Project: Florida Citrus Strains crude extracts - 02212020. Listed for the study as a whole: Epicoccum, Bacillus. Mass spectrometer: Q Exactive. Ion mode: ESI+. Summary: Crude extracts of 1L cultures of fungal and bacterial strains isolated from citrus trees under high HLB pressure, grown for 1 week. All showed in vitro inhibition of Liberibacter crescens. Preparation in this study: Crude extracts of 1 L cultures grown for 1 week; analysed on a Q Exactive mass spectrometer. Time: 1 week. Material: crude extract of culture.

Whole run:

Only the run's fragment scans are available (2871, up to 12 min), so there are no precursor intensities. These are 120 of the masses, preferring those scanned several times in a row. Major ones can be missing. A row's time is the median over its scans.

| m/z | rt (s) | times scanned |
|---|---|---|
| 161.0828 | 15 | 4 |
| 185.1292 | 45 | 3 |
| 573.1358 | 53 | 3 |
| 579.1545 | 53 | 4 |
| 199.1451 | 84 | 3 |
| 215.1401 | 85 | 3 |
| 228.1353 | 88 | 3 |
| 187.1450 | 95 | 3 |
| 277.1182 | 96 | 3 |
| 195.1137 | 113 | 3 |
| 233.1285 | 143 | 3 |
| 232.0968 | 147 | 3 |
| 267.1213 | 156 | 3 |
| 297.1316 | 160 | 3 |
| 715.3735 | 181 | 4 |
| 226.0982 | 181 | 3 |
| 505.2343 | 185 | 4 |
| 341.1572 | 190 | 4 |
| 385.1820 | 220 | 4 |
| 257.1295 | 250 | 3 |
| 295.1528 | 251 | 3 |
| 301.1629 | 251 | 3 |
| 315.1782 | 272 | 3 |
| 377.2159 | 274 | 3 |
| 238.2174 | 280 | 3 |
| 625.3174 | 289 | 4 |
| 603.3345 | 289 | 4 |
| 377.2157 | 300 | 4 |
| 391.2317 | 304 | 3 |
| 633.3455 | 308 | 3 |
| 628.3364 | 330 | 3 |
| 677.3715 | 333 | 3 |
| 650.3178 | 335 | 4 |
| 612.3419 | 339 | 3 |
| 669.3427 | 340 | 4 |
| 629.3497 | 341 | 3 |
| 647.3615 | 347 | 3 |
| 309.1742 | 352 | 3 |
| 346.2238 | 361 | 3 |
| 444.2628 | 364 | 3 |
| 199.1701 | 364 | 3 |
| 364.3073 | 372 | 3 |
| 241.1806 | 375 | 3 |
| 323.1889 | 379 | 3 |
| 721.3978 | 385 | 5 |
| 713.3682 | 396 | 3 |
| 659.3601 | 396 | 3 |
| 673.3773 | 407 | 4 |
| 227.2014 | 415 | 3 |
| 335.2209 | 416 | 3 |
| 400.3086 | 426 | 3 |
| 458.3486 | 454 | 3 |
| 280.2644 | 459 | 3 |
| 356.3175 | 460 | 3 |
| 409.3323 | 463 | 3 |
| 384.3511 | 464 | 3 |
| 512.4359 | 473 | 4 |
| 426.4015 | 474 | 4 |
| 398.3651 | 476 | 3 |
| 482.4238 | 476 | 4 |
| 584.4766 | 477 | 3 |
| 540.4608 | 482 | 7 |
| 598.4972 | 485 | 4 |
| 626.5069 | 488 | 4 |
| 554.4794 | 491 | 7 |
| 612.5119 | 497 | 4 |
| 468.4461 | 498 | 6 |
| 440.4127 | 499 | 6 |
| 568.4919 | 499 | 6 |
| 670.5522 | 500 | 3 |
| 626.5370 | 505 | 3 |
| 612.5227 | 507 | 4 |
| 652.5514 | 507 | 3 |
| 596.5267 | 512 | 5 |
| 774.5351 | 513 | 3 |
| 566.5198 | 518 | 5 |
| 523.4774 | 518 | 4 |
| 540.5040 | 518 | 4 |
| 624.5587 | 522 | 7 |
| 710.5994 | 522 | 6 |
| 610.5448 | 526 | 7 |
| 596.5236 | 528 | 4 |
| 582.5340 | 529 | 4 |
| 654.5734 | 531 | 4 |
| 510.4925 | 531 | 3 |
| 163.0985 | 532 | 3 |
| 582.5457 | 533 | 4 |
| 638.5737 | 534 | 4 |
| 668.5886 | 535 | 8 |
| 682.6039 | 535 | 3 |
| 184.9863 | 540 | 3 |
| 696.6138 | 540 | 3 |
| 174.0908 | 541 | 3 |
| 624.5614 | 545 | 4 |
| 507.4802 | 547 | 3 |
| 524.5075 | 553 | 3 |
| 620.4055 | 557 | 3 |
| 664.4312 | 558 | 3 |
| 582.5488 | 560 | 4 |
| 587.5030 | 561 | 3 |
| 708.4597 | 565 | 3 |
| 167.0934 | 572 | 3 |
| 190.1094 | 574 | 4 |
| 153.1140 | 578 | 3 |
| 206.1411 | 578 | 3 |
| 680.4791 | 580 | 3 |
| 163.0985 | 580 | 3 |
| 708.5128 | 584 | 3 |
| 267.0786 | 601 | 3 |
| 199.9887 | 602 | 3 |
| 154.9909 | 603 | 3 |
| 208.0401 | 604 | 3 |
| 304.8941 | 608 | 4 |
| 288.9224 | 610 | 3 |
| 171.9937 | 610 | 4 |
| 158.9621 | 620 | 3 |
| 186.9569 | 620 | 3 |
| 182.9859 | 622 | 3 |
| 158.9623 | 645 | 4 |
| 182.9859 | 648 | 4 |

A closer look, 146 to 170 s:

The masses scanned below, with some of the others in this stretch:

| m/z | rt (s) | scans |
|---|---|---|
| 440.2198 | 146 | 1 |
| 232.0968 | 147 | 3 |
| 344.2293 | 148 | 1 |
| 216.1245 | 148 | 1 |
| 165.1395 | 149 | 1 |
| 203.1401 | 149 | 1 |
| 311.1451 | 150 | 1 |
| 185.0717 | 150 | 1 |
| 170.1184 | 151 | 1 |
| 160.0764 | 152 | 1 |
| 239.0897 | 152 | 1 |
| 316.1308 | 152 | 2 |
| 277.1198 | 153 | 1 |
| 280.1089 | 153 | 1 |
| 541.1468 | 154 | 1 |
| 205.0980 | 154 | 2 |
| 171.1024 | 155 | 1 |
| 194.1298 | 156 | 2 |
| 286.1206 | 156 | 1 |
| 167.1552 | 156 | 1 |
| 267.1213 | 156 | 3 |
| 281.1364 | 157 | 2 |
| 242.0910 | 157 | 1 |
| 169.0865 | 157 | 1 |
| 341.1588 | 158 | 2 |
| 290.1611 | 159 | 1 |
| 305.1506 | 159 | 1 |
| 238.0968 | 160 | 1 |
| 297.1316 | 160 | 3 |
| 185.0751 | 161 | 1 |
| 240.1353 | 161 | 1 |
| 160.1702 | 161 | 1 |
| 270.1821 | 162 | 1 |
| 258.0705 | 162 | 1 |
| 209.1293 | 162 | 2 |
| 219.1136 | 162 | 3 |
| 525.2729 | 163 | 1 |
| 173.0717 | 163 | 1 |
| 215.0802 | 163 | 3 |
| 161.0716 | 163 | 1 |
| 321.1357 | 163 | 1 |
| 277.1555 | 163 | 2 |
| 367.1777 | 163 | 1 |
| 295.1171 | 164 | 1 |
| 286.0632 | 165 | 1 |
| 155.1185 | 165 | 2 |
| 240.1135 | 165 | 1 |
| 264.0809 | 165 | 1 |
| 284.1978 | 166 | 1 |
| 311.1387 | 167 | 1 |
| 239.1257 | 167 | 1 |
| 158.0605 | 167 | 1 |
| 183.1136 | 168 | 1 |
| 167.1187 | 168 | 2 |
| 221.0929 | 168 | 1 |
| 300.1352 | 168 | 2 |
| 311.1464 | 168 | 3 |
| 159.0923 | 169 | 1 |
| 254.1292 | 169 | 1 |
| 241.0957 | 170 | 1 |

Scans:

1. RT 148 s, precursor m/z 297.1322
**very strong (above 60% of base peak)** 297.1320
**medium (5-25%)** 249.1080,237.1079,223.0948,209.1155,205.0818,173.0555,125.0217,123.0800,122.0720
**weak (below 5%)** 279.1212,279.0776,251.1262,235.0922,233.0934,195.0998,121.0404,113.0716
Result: Losses from the precursor: H2O to 279.1212, CH2O2 to 251.1262. Fragments with one fitting formula: 122.0720 C6H8N3+, 113.0716 C5H9N2O+.

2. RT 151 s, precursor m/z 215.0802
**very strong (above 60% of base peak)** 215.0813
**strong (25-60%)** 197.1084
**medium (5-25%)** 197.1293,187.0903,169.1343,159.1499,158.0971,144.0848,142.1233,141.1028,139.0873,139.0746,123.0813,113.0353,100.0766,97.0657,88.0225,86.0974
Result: Fragments with one fitting formula: 139.0873 C7H11N2O+, 123.0813 C8H11O+, 113.0353 C4H5N2O2+, 100.0766 C5H10NO+, 97.0657 C6H9O+.

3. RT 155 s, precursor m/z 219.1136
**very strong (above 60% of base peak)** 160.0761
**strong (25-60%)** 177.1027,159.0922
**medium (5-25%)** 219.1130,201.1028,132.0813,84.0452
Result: Likely formula C12H14N2O2 ([M+H]+, ion C12H15N2O2+). (p = 1.00). Likely class: Indoles and derivatives.
Assigned peaks:
- 84.0452: C4H6NO+
- 132.0813: C9H10N+
- 159.0922: C10H11N2+
- 160.0761: C10H10NO+
- 177.1027: C10H13N2O+
- 201.1028: C12H13N2O+
- 219.1130: precursor
Chance of each structure for C12H14N2O2 [M+H]+:
- N-Acetylserotonin, CC(=O)NCCc1c[nH]c2ccc(O)cc12, p=0.11
- 3a-acetoxyl-1,2,3,3a,8,8a-hexahydropyrrolo-[2,3-b]indol, CC(=O)OC12CCNC1Nc1ccccc12, p=0.03
- other, p=0.86

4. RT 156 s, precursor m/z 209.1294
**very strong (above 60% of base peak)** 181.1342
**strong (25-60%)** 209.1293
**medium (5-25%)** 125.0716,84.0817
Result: Best ion formula, uncertain: C11H17N2O2+. This ion alone may not settle the call. (p = 0.87).
Assigned peaks:
- 84.0817: C5H10N+
- 125.0716: C6H9N2O+
- 181.1342: C10H17N2O+
- 209.1293: precursor

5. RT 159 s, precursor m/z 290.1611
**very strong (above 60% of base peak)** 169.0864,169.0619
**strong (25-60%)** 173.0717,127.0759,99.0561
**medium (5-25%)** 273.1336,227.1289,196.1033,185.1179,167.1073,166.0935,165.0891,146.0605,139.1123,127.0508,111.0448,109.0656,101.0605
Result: Best ion formula, uncertain: C13H24NO6+. (p = 0.66).
Assigned peaks:
- 101.0605: C5H9O2+
- 109.0656: C7H9O+
- 111.0448: C6H7O2+
- 127.0759: C7H11O2+
- 139.1123: C9H15O+
- 146.0605: C9H8NO+
- 167.1073: C10H15O2+
- 169.0864: C9H13O3+
- 185.1179: C10H17O3+
- 227.1289: C12H19O4+
- 273.1336: C13H21O6+

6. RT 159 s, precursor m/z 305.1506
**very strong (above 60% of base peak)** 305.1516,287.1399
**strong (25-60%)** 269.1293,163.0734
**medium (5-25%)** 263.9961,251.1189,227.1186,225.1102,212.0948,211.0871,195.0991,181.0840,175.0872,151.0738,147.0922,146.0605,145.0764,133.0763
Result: Best ion formula, uncertain: C16H21N2O4+. (p = 0.79).
Assigned peaks:
- 133.0763: C8H9N2+
- 145.0764: C9H9N2+
- 146.0605: C9H8NO+
- 147.0922: C9H11N2+
- 175.0872: C10H11N2O+
- 211.0871: C13H11N2O+
- 212.0948: C13H12N2O+•
- 227.1186: C14H15N2O+
- 251.1189: C16H15N2O+
- 269.1293: C16H17N2O2+
- 287.1399: C16H19N2O3+
- 305.1516: precursor
Chance of each structure for C16H20N2O4 [M+H]+:
- OCC1C(O)C(O)C(O)c2nc(CCc3ccccc3)cn21, p=0.20
- other, p=0.80

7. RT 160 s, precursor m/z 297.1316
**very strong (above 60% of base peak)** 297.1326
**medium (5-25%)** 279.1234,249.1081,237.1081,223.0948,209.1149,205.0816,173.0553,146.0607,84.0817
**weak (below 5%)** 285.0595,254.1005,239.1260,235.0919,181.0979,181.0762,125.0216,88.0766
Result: Fragments with one fitting formula: 88.0766 C4H10NO+, 84.0817 C5H10N+.

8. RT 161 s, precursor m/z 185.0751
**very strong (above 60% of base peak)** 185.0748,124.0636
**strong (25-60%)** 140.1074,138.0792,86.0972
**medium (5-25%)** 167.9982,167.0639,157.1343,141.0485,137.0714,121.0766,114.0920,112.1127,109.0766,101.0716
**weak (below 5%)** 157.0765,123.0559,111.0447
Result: Best ion formula, uncertain: C8H13N2OS+. (p = 0.57).
Assigned peaks:
- 86.0972: C5H12N+
- 101.0716: C4H9N2O+
- 109.0766: C6H9N2+
- 114.0920: C6H12NO+
- 121.0766: C7H9N2+
- 123.0559: C6H7N2O+
- 124.0636: C6H8N2O+•
- 137.0714: C7H9N2O+
- 138.0792: C7H10N2O+•
- 141.0485: C6H9N2S+
- 167.0639: C8H11N2S+
- 185.0748: precursor

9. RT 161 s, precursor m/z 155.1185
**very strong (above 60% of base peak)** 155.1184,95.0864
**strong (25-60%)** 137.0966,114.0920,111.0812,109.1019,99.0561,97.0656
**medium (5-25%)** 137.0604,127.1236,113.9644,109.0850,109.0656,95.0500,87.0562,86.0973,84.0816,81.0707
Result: Ion formula C8H15N2O+; adduct and structure open. (p = 0.99).
Assigned peaks:
- 81.0707: C6H9+
- 84.0816: C5H10N+
- 86.0973: C5H12N+
- 87.0562: C3H7N2O+
- 95.0500: C6H7O+
- 95.0864: C7H11+
- 97.0656: C6H9O+
- 99.0561: C4H7N2O+
- 109.0656: C7H9O+
- 111.0812: C7H11O+
- 114.0920: C6H12NO+
- 127.1236: C7H15N2+
- 155.1184: precursor

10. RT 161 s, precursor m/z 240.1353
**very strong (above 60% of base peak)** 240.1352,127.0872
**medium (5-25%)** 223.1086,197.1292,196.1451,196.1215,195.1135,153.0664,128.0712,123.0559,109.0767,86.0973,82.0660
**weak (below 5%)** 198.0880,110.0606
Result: Best ion formula, uncertain: C11H18N3O3+. (p = 0.64).
Assigned peaks:
- 82.0660: C5H8N+
- 86.0973: C5H12N+
- 109.0767: C6H9N2+
- 110.0606: C6H8NO+
- 123.0559: C6H7N2O+
- 127.0872: C6H11N2O+
- 128.0712: C6H10NO2+
- 153.0664: C7H9N2O2+
- 195.1135: C10H15N2O2+
- 196.1215: C10H16N2O2+•
- 196.1451: C10H18N3O+
- 197.1292: C10H17N2O2+
- 198.0880: C8H12N3O3+
- 223.1086: C11H15N2O3+
- 240.1352: precursor

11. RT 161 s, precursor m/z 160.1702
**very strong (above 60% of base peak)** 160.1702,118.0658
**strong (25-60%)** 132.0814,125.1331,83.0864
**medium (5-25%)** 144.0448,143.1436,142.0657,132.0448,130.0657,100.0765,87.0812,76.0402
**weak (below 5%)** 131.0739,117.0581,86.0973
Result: Best ion formula, uncertain: C9H22NO+.

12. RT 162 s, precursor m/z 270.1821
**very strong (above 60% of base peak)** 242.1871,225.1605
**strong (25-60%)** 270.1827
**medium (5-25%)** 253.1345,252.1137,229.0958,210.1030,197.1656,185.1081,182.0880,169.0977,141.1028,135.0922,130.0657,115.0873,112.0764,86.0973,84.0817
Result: Likely formula C13H23N3O3 ([M+H]+, ion C13H24N3O3+). (p = 0.77). Likely class: Carboxylic acids and derivatives.
Assigned peaks:
- 84.0817: C5H10N+
- 86.0973: C5H12N+
- 112.0764: C6H10NO+
- 115.0873: C5H11N2O+
- 130.0657: C9H8N+
- 135.0922: C8H11N2+
- 141.1028: C7H13N2O+
- 169.0977: C8H13N2O2+
- 185.1081: C12H13N2+
- 197.1656: C11H21N2O+
- 225.1605: C12H21N2O2+
- 242.1871: C12H24N3O2+
- 270.1827: precursor

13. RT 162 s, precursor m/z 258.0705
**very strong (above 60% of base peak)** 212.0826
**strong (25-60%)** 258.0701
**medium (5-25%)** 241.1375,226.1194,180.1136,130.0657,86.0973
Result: Best ion formula, uncertain: C13H12N3OS+. (p = 0.54).
Assigned peaks:
- 130.0657: C9H8N+
- 212.0826: C12H10N3O+
- 258.0701: precursor

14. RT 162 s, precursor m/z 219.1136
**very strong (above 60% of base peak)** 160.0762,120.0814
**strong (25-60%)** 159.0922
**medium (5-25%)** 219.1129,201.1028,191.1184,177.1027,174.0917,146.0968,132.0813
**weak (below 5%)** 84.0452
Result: Likely formula C12H14N2O2 ([M+H]+, ion C12H15N2O2+). (p = 0.87). Likely class: Carboxylic acids and derivatives.
Assigned peaks:
- 84.0452: C4H6NO+
- 120.0814: C8H10N+
- 132.0813: C9H10N+
- 146.0968: C10H12N+
- 159.0922: C10H11N2+
- 160.0762: C10H10NO+
- 174.0917: C11H12NO+
- 177.1027: C10H13N2O+
- 191.1184: C11H15N2O+
- 201.1028: C12H13N2O+
- 219.1129: precursor
Chance of each structure for C12H14N2O2 [M+H]+:
- Cyclo(L-Phe-Ala), CC1NC(=O)C(Cc2ccccc2)NC1=O, p=0.31
- other, p=0.69

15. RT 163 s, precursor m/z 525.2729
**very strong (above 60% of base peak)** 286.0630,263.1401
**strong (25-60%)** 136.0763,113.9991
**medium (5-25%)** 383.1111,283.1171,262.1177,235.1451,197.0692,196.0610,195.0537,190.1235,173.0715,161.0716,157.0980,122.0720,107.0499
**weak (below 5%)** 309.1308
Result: Best ion formula, uncertain: C28H37N4O6+. (p = 0.51).
Assigned peaks:
- 107.0499: C7H7O+
- 122.0720: C6H8N3+
- 136.0763: C8H10NO+
- 157.0980: C7H13N2O2+
- 161.0716: C9H9N2O+
- 173.0715: C10H9N2O+
- 190.1235: C12H16NO+
- 195.0537: C9H9NO4+•
- 196.0610: C9H10NO4+
- 197.0692: C9H11NO4+•
- 235.1451: C13H19N2O2+
- 263.1401: C14H19N2O3+

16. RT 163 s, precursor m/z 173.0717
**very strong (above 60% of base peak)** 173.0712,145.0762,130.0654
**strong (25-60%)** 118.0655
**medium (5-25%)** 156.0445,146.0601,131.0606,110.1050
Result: Ion formula C10H9N2O+; adduct and structure open. (p = 1.00).
Assigned peaks:
- 118.0655: C8H8N+
- 130.0654: C9H8N+
- 131.0606: C8H7N2+
- 145.0762: C9H9N2+
- 146.0601: C9H8NO+
- 156.0445: C10H6NO+
- 173.0712: precursor

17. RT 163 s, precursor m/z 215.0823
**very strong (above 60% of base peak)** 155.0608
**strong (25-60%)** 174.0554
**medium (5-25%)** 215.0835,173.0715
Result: Ion formula C12H11N2O2+; adduct and structure open. (p = 1.00).
Assigned peaks:
- 155.0608: C10H7N2+
- 173.0715: C10H9N2O+
- 174.0554: C10H8NO2+
- 215.0835: precursor

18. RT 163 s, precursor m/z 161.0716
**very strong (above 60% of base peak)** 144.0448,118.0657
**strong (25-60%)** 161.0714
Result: Likely formula C9H8N2O ([M+H]+, ion C9H9N2O+). (p = 1.00). Likely class: Indoles and derivatives.
Assigned peaks:
- 118.0657: C8H8N+
- 144.0448: C9H6NO+
- 161.0714: precursor
Chance of each structure for C9H8N2O [M+H]+:
- 1H-indole-3-carboxamide, NC(=O)c1c[nH]c2ccccc12, p=0.19
- other, p=0.81

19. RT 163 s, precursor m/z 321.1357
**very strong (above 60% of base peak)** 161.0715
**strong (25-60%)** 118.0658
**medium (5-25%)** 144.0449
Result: Appears at about the same time as scan 18, and the two masses fit one molecule, C9H8N2O, as [M+H]+ there and [2M+H]+ here. The ion is then C18H17N4O2+.
Assigned peaks:
- 118.0658: C8H8N+
- 144.0449: C9H6NO+
- 161.0715: C9H9N2O+

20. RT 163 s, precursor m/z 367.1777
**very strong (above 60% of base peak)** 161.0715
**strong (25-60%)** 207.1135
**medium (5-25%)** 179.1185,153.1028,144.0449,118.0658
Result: Likely formula C20H22N4O3 ([M+H]+, ion C20H23N4O3+). (p = 0.73).
Assigned peaks:
- 118.0658: C8H8N+
- 144.0449: C9H6NO+
- 153.1028: C8H13N2O+
- 161.0715: C9H9N2O+
- 179.1185: C10H15N2O+
- 207.1135: C11H15N2O2+

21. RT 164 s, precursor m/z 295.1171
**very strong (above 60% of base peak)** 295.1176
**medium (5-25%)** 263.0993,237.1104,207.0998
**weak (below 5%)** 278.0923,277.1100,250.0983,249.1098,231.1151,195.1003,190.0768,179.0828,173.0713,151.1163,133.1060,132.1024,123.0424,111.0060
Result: Fragments with one fitting formula: 132.1024 C6H14NO2+.

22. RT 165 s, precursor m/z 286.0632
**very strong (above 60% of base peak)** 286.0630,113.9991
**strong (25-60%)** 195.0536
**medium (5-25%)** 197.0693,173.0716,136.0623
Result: Likely formula C12H13N3O2S ([M+Na]+, ion C12H13N3NaO2S+). (p = 0.95).
Assigned peaks:
- 113.9991: C2H5NNaOS+
- 173.0716: C10H9N2O+
- 195.0536: C10H8N2NaO+
- 197.0693: C10H10N2NaO+
- 286.0630: precursor

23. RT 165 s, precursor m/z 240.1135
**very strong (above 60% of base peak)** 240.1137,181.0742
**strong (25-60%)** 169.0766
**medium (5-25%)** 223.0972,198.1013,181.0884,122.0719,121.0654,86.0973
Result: Best ion formula, uncertain: C14H14N3O+. This ion alone may not settle the call.

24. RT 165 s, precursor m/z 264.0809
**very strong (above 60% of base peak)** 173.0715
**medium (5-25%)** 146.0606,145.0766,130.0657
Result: Elutes with scan 22, and together they fit one molecule, C12H13N3O2S, as [M+Na]+ there and [M+H]+ here. The ion is then C12H14N3O2S+.
Assigned peaks:
- 130.0657: C9H8N+
- 145.0766: C9H9N2+
- 146.0606: C9H8NO+
- 173.0715: C10H9N2O+

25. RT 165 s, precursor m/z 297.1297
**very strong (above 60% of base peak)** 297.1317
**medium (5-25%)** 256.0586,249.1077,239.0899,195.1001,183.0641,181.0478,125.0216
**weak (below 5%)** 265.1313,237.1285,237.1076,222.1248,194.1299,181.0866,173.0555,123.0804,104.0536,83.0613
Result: Losses from the precursor: C2H4O2 to 237.1076. Fragments with one fitting formula: 83.0613 C4H7N2+.

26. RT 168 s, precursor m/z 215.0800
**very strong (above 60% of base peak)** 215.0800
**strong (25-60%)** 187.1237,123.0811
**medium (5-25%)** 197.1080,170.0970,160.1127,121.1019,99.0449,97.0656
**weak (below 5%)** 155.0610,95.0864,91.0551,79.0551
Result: Ion formula C10H12N2NaO2+; adduct and structure open. This ion alone may not settle the call.

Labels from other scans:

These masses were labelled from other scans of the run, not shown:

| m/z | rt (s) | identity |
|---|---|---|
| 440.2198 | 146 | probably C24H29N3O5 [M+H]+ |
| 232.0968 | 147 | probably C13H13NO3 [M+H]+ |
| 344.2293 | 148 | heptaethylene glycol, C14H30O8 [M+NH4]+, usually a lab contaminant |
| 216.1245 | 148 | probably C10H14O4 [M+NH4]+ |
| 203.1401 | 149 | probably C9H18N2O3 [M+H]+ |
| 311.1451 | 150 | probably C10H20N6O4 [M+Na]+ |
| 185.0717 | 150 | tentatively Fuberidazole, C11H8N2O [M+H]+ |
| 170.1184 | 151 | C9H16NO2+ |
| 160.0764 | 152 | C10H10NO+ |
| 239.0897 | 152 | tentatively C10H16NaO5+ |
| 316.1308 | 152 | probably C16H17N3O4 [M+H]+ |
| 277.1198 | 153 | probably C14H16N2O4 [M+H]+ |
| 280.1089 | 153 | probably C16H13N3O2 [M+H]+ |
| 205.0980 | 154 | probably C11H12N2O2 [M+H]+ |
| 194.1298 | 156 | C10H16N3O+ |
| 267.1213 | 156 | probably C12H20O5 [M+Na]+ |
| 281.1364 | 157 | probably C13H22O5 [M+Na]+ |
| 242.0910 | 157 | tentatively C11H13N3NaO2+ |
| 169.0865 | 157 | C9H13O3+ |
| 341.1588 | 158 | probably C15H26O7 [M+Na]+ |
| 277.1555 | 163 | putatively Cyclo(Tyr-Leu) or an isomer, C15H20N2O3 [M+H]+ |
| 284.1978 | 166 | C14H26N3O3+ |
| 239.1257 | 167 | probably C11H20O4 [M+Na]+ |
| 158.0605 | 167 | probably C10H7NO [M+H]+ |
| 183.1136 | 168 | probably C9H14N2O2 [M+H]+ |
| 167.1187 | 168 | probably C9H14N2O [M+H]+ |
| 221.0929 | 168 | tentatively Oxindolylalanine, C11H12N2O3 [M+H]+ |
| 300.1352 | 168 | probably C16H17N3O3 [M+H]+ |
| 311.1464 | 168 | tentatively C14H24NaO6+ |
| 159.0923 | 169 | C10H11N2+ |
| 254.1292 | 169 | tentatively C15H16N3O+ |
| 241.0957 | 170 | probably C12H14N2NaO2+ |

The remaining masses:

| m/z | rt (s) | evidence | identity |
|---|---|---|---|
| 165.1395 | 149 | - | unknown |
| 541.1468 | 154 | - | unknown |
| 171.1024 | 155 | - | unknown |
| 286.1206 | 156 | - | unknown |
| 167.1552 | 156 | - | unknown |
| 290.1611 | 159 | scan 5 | tentatively C13H24NO6+ |
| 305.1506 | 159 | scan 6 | tentatively C16H21N2O4+ |
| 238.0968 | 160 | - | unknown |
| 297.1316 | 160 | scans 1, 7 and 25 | unknown |
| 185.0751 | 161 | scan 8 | tentatively C8H13N2OS+ |
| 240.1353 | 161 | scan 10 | tentatively C11H18N3O3+ |
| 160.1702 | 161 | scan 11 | tentatively C9H22NO+ |
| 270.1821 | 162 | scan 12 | probably C13H23N3O3 [M+H]+ |
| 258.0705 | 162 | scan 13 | tentatively C13H12N3OS+ |
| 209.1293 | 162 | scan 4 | tentatively C11H17N2O2+ |
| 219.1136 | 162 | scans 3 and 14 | probably C12H14N2O2 [M+H]+ |
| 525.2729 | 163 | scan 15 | tentatively C28H37N4O6+ |
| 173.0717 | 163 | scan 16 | C10H9N2O+ |
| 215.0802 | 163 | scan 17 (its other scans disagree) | C12H11N2O2+ |
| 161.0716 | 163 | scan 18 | probably C9H8N2O [M+H]+ |
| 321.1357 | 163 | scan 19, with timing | probably [2M+H]+ of the molecule that gives 161.0716 (C9H8N2O) |
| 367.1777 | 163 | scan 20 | probably C20H22N4O3 [M+H]+ |
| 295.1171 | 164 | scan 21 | unknown |
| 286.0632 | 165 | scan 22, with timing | probably [M+Na]+ of the molecule that gives 264.0809 (C12H13N3O2S) |
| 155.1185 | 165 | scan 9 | C8H15N2O+ |
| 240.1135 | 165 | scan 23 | tentatively C14H14N3O+ |
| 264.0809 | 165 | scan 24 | probably C12H13N3O2S [M+H]+ |
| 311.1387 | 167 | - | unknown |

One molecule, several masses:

- At 163 s, 2 masses probably come from one molecule, C9H8N2O: 161.0716 [M+H]+ and 321.1357 [2M+H]+.
- At 165 s, 2 masses probably come from one molecule, C12H13N3O2S: 264.0809 [M+H]+ and 286.0632 [M+Na]+.